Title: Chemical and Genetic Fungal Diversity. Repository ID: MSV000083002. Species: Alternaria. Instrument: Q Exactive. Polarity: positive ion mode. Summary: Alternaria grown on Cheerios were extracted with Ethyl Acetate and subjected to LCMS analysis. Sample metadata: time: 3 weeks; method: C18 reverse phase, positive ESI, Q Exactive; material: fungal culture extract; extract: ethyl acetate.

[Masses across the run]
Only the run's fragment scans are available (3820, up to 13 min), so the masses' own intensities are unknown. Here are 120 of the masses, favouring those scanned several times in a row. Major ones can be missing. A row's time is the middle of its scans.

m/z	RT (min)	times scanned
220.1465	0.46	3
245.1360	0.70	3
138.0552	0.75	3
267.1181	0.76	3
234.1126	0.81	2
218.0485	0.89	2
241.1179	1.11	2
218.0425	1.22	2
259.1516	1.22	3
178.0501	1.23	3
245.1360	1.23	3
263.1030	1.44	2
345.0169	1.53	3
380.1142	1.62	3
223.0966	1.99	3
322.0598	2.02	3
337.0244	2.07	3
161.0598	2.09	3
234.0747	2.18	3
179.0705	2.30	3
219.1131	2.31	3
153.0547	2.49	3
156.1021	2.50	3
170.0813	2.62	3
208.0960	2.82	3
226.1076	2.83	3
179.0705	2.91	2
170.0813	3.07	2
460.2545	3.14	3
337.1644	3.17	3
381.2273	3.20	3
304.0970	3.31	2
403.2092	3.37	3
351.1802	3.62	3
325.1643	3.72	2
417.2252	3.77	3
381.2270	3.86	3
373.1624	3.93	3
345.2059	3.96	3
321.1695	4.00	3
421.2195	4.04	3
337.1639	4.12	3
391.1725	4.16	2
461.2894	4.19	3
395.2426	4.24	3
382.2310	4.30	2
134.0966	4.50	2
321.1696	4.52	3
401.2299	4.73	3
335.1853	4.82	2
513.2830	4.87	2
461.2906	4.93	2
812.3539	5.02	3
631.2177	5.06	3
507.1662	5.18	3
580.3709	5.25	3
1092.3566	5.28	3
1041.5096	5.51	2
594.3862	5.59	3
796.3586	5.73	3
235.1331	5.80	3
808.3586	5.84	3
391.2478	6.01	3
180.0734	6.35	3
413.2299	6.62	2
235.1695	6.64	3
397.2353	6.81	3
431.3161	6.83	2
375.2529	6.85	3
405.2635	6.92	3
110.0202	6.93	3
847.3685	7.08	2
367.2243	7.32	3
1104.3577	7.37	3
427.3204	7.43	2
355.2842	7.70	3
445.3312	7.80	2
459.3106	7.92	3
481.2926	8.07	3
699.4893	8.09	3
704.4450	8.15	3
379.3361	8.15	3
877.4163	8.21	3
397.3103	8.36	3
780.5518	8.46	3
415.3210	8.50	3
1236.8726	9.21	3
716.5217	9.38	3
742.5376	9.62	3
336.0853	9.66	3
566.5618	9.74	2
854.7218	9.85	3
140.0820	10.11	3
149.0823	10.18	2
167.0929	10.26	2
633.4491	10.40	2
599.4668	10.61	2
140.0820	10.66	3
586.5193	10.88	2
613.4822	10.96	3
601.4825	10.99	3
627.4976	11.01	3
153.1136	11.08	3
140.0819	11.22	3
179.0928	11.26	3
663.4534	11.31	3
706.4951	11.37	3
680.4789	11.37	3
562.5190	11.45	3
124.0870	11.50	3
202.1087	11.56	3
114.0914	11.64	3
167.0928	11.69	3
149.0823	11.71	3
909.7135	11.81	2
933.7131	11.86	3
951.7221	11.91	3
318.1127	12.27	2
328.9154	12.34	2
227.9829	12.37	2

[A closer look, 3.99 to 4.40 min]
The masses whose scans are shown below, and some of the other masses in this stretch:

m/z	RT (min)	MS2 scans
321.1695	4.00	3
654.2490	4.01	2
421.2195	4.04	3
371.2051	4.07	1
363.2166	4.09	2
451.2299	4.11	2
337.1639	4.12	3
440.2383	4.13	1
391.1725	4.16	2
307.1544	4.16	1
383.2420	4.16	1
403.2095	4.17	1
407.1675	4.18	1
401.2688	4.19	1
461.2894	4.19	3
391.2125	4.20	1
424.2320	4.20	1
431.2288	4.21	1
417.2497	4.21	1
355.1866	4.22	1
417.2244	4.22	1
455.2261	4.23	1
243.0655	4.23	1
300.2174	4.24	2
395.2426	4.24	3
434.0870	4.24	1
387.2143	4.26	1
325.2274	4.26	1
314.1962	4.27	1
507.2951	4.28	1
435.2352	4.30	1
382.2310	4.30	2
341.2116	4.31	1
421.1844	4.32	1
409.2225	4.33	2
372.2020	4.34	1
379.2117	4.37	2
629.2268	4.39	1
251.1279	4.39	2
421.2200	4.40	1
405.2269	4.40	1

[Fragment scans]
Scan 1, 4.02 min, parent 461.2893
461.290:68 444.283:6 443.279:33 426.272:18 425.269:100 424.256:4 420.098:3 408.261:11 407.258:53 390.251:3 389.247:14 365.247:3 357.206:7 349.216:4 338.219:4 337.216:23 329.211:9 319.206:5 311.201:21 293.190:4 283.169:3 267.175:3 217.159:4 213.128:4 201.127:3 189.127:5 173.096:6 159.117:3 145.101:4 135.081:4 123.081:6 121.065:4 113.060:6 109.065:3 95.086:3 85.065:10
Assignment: C27H41O6+; most likely C27H40O6 as [M+H]+. No structure assigned.
Peak assignments:
- 461.290 C27H41O6+ precursor
- 443.279 C27H39O5+ (H2O lost)
- 425.269 C27H37O4+ (2 H2O lost)
- 407.258 C27H35O3+ (3 H2O lost)
- 389.247 C27H33O2+
- 357.206 C22H29O4+
- 329.211 C21H29O3+
- 311.201 C21H27O2+
- 213.128 C15H17O+
- 189.127 C13H17O+
- 173.096 C12H13O+
- 135.081 C9H11O+
- 123.081 C8H11O+
- 113.060 C6H9O2+
- 85.065 C5H9O+

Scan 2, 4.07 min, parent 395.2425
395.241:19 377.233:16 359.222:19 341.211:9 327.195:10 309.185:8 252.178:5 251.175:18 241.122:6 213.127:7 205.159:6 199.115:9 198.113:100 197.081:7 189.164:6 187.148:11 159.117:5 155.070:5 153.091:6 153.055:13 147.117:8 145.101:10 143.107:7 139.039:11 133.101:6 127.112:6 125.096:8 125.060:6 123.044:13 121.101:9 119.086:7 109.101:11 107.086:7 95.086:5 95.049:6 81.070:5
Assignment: C22H35O6+; most likely C22H34O6 as [M+H]+. No structure assigned.

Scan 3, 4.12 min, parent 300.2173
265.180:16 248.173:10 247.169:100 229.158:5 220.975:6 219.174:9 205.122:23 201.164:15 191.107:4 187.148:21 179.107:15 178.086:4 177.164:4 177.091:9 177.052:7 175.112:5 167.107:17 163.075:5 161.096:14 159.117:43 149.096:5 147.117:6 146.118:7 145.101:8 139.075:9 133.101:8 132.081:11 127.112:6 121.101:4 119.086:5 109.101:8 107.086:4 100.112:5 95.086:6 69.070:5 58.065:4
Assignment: C16H30NO4+; most likely C16H26O4 as [M+NH4]+. No structure assigned.
Possible structures for C16H26O4 [M+NH4]+ (probability):
- 0.11 CC12CCC3C(C)(C)C(O)CC(O)C3(C)C1CC(=O)O2
- 0.06 CC12CC(O)C3C(C)(C)C(O)CCC3(C)C1CC(=O)O2
- 0.83 other
Peak assignments:
- 265.180 C16H25O3+ (H2O + NH3 lost)
- 247.169 C16H23O2+ (2 H2O + NH3 lost)
- 229.158 C16H21O+
- 219.174 C15H23O+
- 205.122 C13H17O2+
- 201.164 C15H21+
- 187.148 C14H19+
- 167.107 C10H15O2+
- 163.075 C10H11O2+
- 161.096 C11H13O+
- 159.117 C12H15+
- 149.096 C10H13O+
- 147.117 C11H15+
- 145.101 C11H13+
- 139.075 C8H11O2+
- 133.101 C10H13+
- 127.112 C8H15O+
- 121.101 C9H13+
- 119.086 C9H11+
- 109.101 C8H13+
- 107.086 C8H11+
- 95.086 C7H11+
- 69.070 C5H9+

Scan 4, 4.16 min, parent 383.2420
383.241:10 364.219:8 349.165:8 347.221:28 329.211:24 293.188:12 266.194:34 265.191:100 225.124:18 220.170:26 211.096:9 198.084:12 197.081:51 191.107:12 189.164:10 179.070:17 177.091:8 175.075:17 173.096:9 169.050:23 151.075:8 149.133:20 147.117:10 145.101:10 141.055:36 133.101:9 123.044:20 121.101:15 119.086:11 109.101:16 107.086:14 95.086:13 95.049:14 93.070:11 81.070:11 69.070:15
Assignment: Ion formula probably C21H35O6+. This ion alone may not settle the call.
Peak assignments:
- 383.241 C21H35O6+ precursor
- 347.221 C21H31O4+ (2 H2O lost)
- 329.211 C21H29O3+ (3 H2O lost)
- 211.096 C11H15O4+
- 197.081 C10H13O4+
- 191.107 C12H15O2+
- 189.164 C14H21+
- 179.070 C10H11O3+
- 177.091 C11H13O2+
- 175.075 C11H11O2+
- 173.096 C12H13O+
- 169.050 C8H9O4+
- 151.075 C9H11O2+
- 149.133 C11H17+
- 147.117 C11H15+
- 145.101 C11H13+
- 141.055 C7H9O3+
- 133.101 C10H13+
- 123.044 C7H7O2+
- 121.101 C9H13+
- 119.086 C9H11+
- 109.101 C8H13+
- 107.086 C8H11+
- 95.086 C7H11+
- 95.049 C6H7O+
- 93.070 C7H9+
- 81.070 C6H9+
- 69.070 C5H9+

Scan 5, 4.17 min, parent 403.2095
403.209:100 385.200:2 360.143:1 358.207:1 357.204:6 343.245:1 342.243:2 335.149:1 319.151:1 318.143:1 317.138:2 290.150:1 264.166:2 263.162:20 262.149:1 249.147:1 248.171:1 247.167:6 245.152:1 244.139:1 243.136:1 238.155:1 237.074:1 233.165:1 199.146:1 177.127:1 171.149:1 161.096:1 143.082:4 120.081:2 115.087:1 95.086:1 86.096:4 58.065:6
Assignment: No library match. Formula: undetermined. Precursor loses CH2O2 to 357.204. Small ions: 143.082 C6H11N2O2+, 120.081 C8H10N+, 115.087 C5H11N2O+, 86.096 C5H12N+, 58.065 C3H8N+.

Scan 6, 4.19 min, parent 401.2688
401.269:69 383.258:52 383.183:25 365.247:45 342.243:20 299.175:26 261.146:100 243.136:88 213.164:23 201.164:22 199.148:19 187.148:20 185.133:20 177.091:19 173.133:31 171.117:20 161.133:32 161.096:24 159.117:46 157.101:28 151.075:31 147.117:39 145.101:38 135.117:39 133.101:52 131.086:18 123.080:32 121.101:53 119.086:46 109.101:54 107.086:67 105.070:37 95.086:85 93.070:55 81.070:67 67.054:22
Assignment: The ion is C25H37O4+.
Peak assignments:
- 401.269 C25H37O4+ precursor
- 383.258 C25H35O3+ (H2O lost)
- 365.247 C25H33O2+ (2 H2O lost)
- 213.164 C16H21+
- 201.164 C15H21+
- 199.148 C15H19+
- 187.148 C14H19+
- 185.133 C14H17+
- 177.091 C11H13O2+
- 173.133 C13H17+
- 171.117 C13H15+
- 161.133 C12H17+
- 161.096 C11H13O+
- 159.117 C12H15+
- 157.101 C12H13+
- 151.075 C9H11O2+
- 147.117 C11H15+
- 145.101 C11H13+
- 135.117 C10H15+
- 133.101 C10H13+
- 131.086 C10H11+
- 123.080 C8H11O+
- 121.101 C9H13+
- 119.086 C9H11+
- 109.101 C8H13+
- 107.086 C8H11+
- 105.070 C8H9+
- 95.086 C7H11+
- 93.070 C7H9+
- 81.070 C6H9+
- 67.054 C5H7+

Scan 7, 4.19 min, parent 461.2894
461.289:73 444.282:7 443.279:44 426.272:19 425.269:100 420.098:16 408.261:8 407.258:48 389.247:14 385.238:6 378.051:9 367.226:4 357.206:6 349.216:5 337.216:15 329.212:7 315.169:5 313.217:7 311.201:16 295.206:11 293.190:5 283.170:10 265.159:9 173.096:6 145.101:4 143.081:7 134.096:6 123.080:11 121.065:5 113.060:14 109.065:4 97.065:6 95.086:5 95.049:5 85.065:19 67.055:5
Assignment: C27H41O6+; most likely C27H40O6 as [M+H]+. No structure assigned.
Peak assignments:
- 461.289 C27H41O6+ precursor
- 443.279 C27H39O5+ (H2O lost)
- 425.269 C27H37O4+ (2 H2O lost)
- 407.258 C27H35O3+ (3 H2O lost)
- 389.247 C27H33O2+
- 385.238 C24H33O4+ (C3H8O2 lost)
- 367.226 C24H31O3+
- 357.206 C22H29O4+
- 349.216 C24H29O2+
- 329.212 C21H29O3+
- 313.217 C21H29O2+
- 311.201 C21H27O2+
- 295.206 C21H27O+
- 283.170 C19H23O2+
- 173.096 C12H13O+
- 145.101 C11H13+
- 123.080 C8H11O+
- 121.065 C8H9O+
- 113.060 C6H9O2+
- 109.065 C7H9O+
- 97.065 C6H9O+
- 95.086 C7H11+
- 95.049 C6H7O+
- 85.065 C5H9O+
- 67.055 C5H7+

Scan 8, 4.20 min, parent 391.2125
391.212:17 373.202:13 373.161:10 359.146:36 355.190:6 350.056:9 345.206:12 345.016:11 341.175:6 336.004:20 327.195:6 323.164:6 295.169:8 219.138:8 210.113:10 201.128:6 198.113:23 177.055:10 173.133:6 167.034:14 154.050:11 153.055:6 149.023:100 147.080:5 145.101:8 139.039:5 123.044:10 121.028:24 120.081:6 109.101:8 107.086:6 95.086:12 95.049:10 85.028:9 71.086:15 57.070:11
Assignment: C22H31O6+; most likely C22H30O6 as [M+H]+. No structure assigned.
Peak assignments:
- 391.212 C22H31O6+ precursor
- 373.202 C22H29O5+ (H2O lost)
- 355.190 C22H27O4+ (2 H2O lost)
- 345.206 C21H29O4+ (CH2O2 lost)
- 341.175 C21H25O4+
- 327.195 C21H27O3+ (CH2O2 + H2O lost)
- 323.164 C21H23O3+
- 295.169 C20H23O2+
- 219.138 C14H19O2+
- 201.128 C14H17O+
- 177.055 C10H9O3+
- 173.133 C13H17+
- 167.034 C8H7O4+
- 153.055 C8H9O3+
- 149.023 C8H5O3+
- 147.080 C10H11O+
- 145.101 C11H13+
- 139.039 C7H7O3+
- 123.044 C7H7O2+
- 121.028 C7H5O2+
- 109.101 C8H13+
- 107.086 C8H11+
- 95.086 C7H11+
- 95.049 C6H7O+
- 85.028 C4H5O2+
- 71.086 C5H11+
- 57.070 C4H9+

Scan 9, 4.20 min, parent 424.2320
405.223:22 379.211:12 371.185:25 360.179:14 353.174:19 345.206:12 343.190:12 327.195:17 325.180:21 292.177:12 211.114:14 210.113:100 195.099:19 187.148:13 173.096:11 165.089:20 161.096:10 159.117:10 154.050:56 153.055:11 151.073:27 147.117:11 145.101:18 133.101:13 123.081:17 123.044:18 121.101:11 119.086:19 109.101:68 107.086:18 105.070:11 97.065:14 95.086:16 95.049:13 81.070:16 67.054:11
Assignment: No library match. Formula: undetermined. Precursor loses CH3NO to 379.211. Small ions: 159.117 C12H15+, 154.050 C7H8NO3+, 153.055 C8H9O3+, 147.117 C11H15+, 145.101 C11H13+, 133.101 C10H13+, 123.081 C8H11O+, 123.044 C7H7O2+, 121.101 C9H13+, 119.086 C9H11+, 109.101 C8H13+, 107.086 C8H11+, 105.070 C8H9+, 97.065 C6H9O+, 95.086 C7H11+, 95.049 C6H7O+, 81.070 C6H9+, 67.054 C5H7+.

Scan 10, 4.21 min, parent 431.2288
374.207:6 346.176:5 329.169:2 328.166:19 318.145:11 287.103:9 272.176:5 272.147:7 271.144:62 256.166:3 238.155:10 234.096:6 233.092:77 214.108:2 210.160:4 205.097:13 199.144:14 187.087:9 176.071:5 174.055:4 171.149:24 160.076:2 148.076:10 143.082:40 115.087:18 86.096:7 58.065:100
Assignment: C22H31N4O5+; most likely C22H30N4O5 as [M+H]+. No structure assigned.
Peak assignments:
- 374.207 C20H28N3O4+ (C2H3NO lost)
- 346.176 C18H24N3O4+ (C4H7NO lost)
- 328.166 C18H22N3O3+
- 318.145 C16H20N3O4+
- 287.103 C15H15N2O4+
- 272.176 C16H22N3O+
- 271.144 C16H19N2O2+
- 238.155 C12H20N3O2+
- 233.092 C12H13N2O3+
- 205.097 C11H13N2O2+
- 199.144 C10H19N2O2+
- 187.087 C11H11N2O+
- 176.071 C10H10NO2+
- 171.149 C9H19N2O+
- 148.076 C9H10NO+
- 143.082 C6H11N2O2+
- 115.087 C5H11N2O+
- 86.096 C5H12N+
- 58.065 C3H8N+

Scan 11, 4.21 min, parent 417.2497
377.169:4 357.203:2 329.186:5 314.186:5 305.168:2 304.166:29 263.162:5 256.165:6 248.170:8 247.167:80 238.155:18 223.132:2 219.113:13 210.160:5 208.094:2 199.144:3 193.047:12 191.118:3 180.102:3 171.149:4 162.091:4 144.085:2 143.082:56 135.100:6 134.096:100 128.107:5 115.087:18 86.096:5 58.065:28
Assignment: C22H33N4O4+; most likely C22H32N4O4 as [M+H]+. No structure assigned. Likely class: Carboxylic acids and derivatives.
Possible structures for C22H32N4O4 [M+H]+ (probability):
- 0.14 CC(C)CC1N=C(O)C(C)N(C)C(=O)CN=C(O)C(Cc2ccccc2)N(C)C1=O
- 0.03 CC(C)CC1NC(=O)C(Cc2ccccc2)N(C)C(=O)CNC(=O)C(C)N(C)C1=O (in silico)
- 0.83 other
Peak assignments:
- 329.186 C19H25N2O3+ (C3H8N2O lost)
- 314.186 C18H24N3O2+
- 304.166 C16H22N3O3+
- 256.165 C12H22N3O3+
- 238.155 C12H20N3O2+
- 219.113 C12H15N2O2+
- 210.160 C11H20N3O+
- 162.091 C10H12NO+
- 143.082 C6H11N2O2+
- 134.096 C9H12N+
- 128.107 C7H14NO+
- 115.087 C5H11N2O+
- 86.096 C5H12N+
- 58.065 C3H8N+

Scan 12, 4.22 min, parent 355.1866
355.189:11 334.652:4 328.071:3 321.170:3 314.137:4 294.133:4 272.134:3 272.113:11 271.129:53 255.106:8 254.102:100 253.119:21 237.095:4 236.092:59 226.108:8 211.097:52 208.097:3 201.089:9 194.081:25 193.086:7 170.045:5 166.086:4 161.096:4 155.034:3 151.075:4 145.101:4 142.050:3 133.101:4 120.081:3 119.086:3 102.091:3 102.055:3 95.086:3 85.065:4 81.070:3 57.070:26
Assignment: Ion formula probably C17H27N2O6+.
Peak assignments:
- 355.189 C17H27N2O6+ precursor
- 272.113 C12H18NO6+ (C5H9N lost)
- 271.129 C12H19N2O5+ (C5H8O lost)
- 254.102 C12H16NO5+
- 253.119 C12H17N2O4+
- 236.092 C12H14NO4+
- 226.108 C11H16NO4+
- 211.097 C11H15O4+
- 194.081 C10H12NO3+
- 193.086 C11H13O3+
- 170.045 C7H8NO4+
- 151.075 C9H11O2+
- 57.070 C4H9+

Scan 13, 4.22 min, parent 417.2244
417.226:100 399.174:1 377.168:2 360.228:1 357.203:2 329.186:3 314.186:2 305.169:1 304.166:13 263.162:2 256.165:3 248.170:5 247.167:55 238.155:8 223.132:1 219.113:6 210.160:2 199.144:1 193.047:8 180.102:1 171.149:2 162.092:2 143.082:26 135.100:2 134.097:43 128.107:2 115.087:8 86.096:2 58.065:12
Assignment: Elutes with scan 2, and the two masses fit one molecule, C22H34O6, as [M+H]+ there and [M+Na]+ here. That would make the ion C22H34NaO6+.

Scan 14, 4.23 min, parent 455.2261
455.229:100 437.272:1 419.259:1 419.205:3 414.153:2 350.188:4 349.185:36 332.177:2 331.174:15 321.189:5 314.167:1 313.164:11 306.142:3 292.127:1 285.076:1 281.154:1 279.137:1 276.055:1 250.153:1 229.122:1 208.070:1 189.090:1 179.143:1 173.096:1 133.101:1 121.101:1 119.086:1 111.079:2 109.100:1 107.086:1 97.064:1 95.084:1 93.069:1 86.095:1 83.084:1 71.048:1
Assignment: C22H32N4NaO5+; most likely C22H32N4O5 as [M+Na]+. No structure assigned.
Possible structures for C22H32N4O5 [M+Na]+ (probability):
- 0.51 CC(C)CC1NC(=O)C(C)N(C)C(=O)CNC(=O)C(C(O)c2ccccc2)N(C)C1=O
- 0.49 other
Peak assignments:
- 455.229 C22H32N4NaO5+ precursor
- 349.185 C15H26N4NaO4+
- 331.174 C15H24N4NaO3+
- 321.189 C14H26N4NaO3+
- 313.164 C15H22N4NaO2+
- 306.142 C13H21N3NaO4+

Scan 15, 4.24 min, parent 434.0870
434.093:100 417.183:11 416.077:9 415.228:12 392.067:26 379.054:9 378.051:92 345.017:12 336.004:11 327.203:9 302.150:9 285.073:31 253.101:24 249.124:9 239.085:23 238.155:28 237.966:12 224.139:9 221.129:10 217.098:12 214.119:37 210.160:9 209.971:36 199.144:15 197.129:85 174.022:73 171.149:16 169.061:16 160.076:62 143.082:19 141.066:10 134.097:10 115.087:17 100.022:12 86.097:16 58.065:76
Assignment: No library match. Formula: undetermined. Precursor loses H2O to 416.077. Small ions: 171.149 C9H19N2O+, 169.061 C7H9N2O3+, 143.082 C6H11N2O2+, 141.066 C6H9N2O2+, 134.097 C9H12N+, 115.087 C5H11N2O+, 86.097 C5H12N+, 58.065 C3H8N+.

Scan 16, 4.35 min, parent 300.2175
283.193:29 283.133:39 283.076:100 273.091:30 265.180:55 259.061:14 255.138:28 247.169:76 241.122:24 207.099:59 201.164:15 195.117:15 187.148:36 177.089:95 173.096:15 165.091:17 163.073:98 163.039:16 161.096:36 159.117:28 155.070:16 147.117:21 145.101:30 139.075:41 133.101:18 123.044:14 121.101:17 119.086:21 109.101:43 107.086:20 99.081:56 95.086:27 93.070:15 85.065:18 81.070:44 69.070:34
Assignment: C16H30NO4+; most likely C16H26O4 as [M+NH4]+. No structure assigned.
Peak assignments:
- 265.180 C16H25O3+ (H2O + NH3 lost)
- 247.169 C16H23O2+ (2 H2O + NH3 lost)
- 201.164 C15H21+
- 187.148 C14H19+
- 165.091 C10H13O2+
- 161.096 C11H13O+
- 159.117 C12H15+
- 155.070 C8H11O3+
- 147.117 C11H15+
- 145.101 C11H13+
- 139.075 C8H11O2+
- 133.101 C10H13+
- 123.044 C7H7O2+
- 121.101 C9H13+
- 119.086 C9H11+
- 109.101 C8H13+
- 107.086 C8H11+
- 99.081 C6H11O+
- 95.086 C7H11+
- 93.070 C7H9+
- 85.065 C5H9O+
- 81.070 C6H9+
- 69.070 C5H9+

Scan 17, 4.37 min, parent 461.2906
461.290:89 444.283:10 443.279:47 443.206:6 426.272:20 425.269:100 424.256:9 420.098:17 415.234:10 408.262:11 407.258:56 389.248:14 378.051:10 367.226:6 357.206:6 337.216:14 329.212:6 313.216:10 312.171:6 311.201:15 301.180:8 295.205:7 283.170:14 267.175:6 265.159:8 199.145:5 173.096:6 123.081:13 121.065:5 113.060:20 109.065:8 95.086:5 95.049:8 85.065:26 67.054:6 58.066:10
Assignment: C27H41O6+; most likely C27H40O6 as [M+H]+. No structure assigned.
Peak assignments:
- 461.290 C27H41O6+ precursor
- 443.279 C27H39O5+ (H2O lost)
- 425.269 C27H37O4+ (2 H2O lost)
- 407.258 C27H35O3+ (3 H2O lost)
- 389.248 C27H33O2+
- 367.226 C24H31O3+
- 357.206 C22H29O4+
- 329.212 C21H29O3+
- 313.216 C21H29O2+
- 311.201 C21H27O2+
- 301.180 C19H25O3+
- 295.205 C21H27O+
- 283.170 C19H23O2+
- 267.175 C19H23O+
- 173.096 C12H13O+
- 123.081 C8H11O+
- 121.065 C8H9O+
- 113.060 C6H9O2+
- 109.065 C7H9O+
- 95.086 C7H11+
- 95.049 C6H7O+
- 85.065 C5H9O+
- 67.054 C5H7+

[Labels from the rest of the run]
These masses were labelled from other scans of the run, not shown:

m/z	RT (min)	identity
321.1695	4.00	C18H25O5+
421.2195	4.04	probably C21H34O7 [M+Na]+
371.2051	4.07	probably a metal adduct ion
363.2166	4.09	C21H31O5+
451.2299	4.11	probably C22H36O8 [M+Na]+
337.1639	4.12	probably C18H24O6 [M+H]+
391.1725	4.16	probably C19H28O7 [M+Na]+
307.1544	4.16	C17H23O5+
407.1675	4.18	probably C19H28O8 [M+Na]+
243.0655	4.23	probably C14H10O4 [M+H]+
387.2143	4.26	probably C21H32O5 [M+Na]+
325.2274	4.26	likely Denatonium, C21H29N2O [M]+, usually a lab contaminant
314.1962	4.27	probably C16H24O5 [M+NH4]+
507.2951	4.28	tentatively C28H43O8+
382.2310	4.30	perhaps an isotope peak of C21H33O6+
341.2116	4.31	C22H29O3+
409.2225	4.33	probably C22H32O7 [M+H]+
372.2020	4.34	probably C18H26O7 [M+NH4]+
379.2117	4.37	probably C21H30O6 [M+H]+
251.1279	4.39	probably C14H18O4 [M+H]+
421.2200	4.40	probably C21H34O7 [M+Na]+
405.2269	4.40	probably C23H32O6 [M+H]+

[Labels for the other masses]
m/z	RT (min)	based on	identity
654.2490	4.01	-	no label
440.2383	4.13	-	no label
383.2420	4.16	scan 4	tentatively C21H35O6+
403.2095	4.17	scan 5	no label
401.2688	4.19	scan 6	C25H37O4+
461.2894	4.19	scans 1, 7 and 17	probably C27H40O6 [M+H]+
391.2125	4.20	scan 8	probably C22H30O6 [M+H]+
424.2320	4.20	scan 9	no label
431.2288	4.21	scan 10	probably C22H30N4O5 [M+H]+
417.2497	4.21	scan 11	probably C22H32N4O4 [M+H]+
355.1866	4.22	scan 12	tentatively C17H27N2O6+
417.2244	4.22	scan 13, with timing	probably [M+Na]+ of the molecule that gives 395.2426 (C22H34O6)
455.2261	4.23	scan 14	probably C22H32N4O5 [M+Na]+
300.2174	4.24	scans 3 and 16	probably C16H26O4 [M+NH4]+
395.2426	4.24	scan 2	probably C22H34O6 [M+H]+
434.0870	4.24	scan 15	no label
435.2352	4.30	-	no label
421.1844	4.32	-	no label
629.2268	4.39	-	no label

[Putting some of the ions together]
- At 4.24 min, 2 masses probably come from one molecule, C22H34O6: 395.2426 [M+H]+ and 417.2244 [M+Na]+.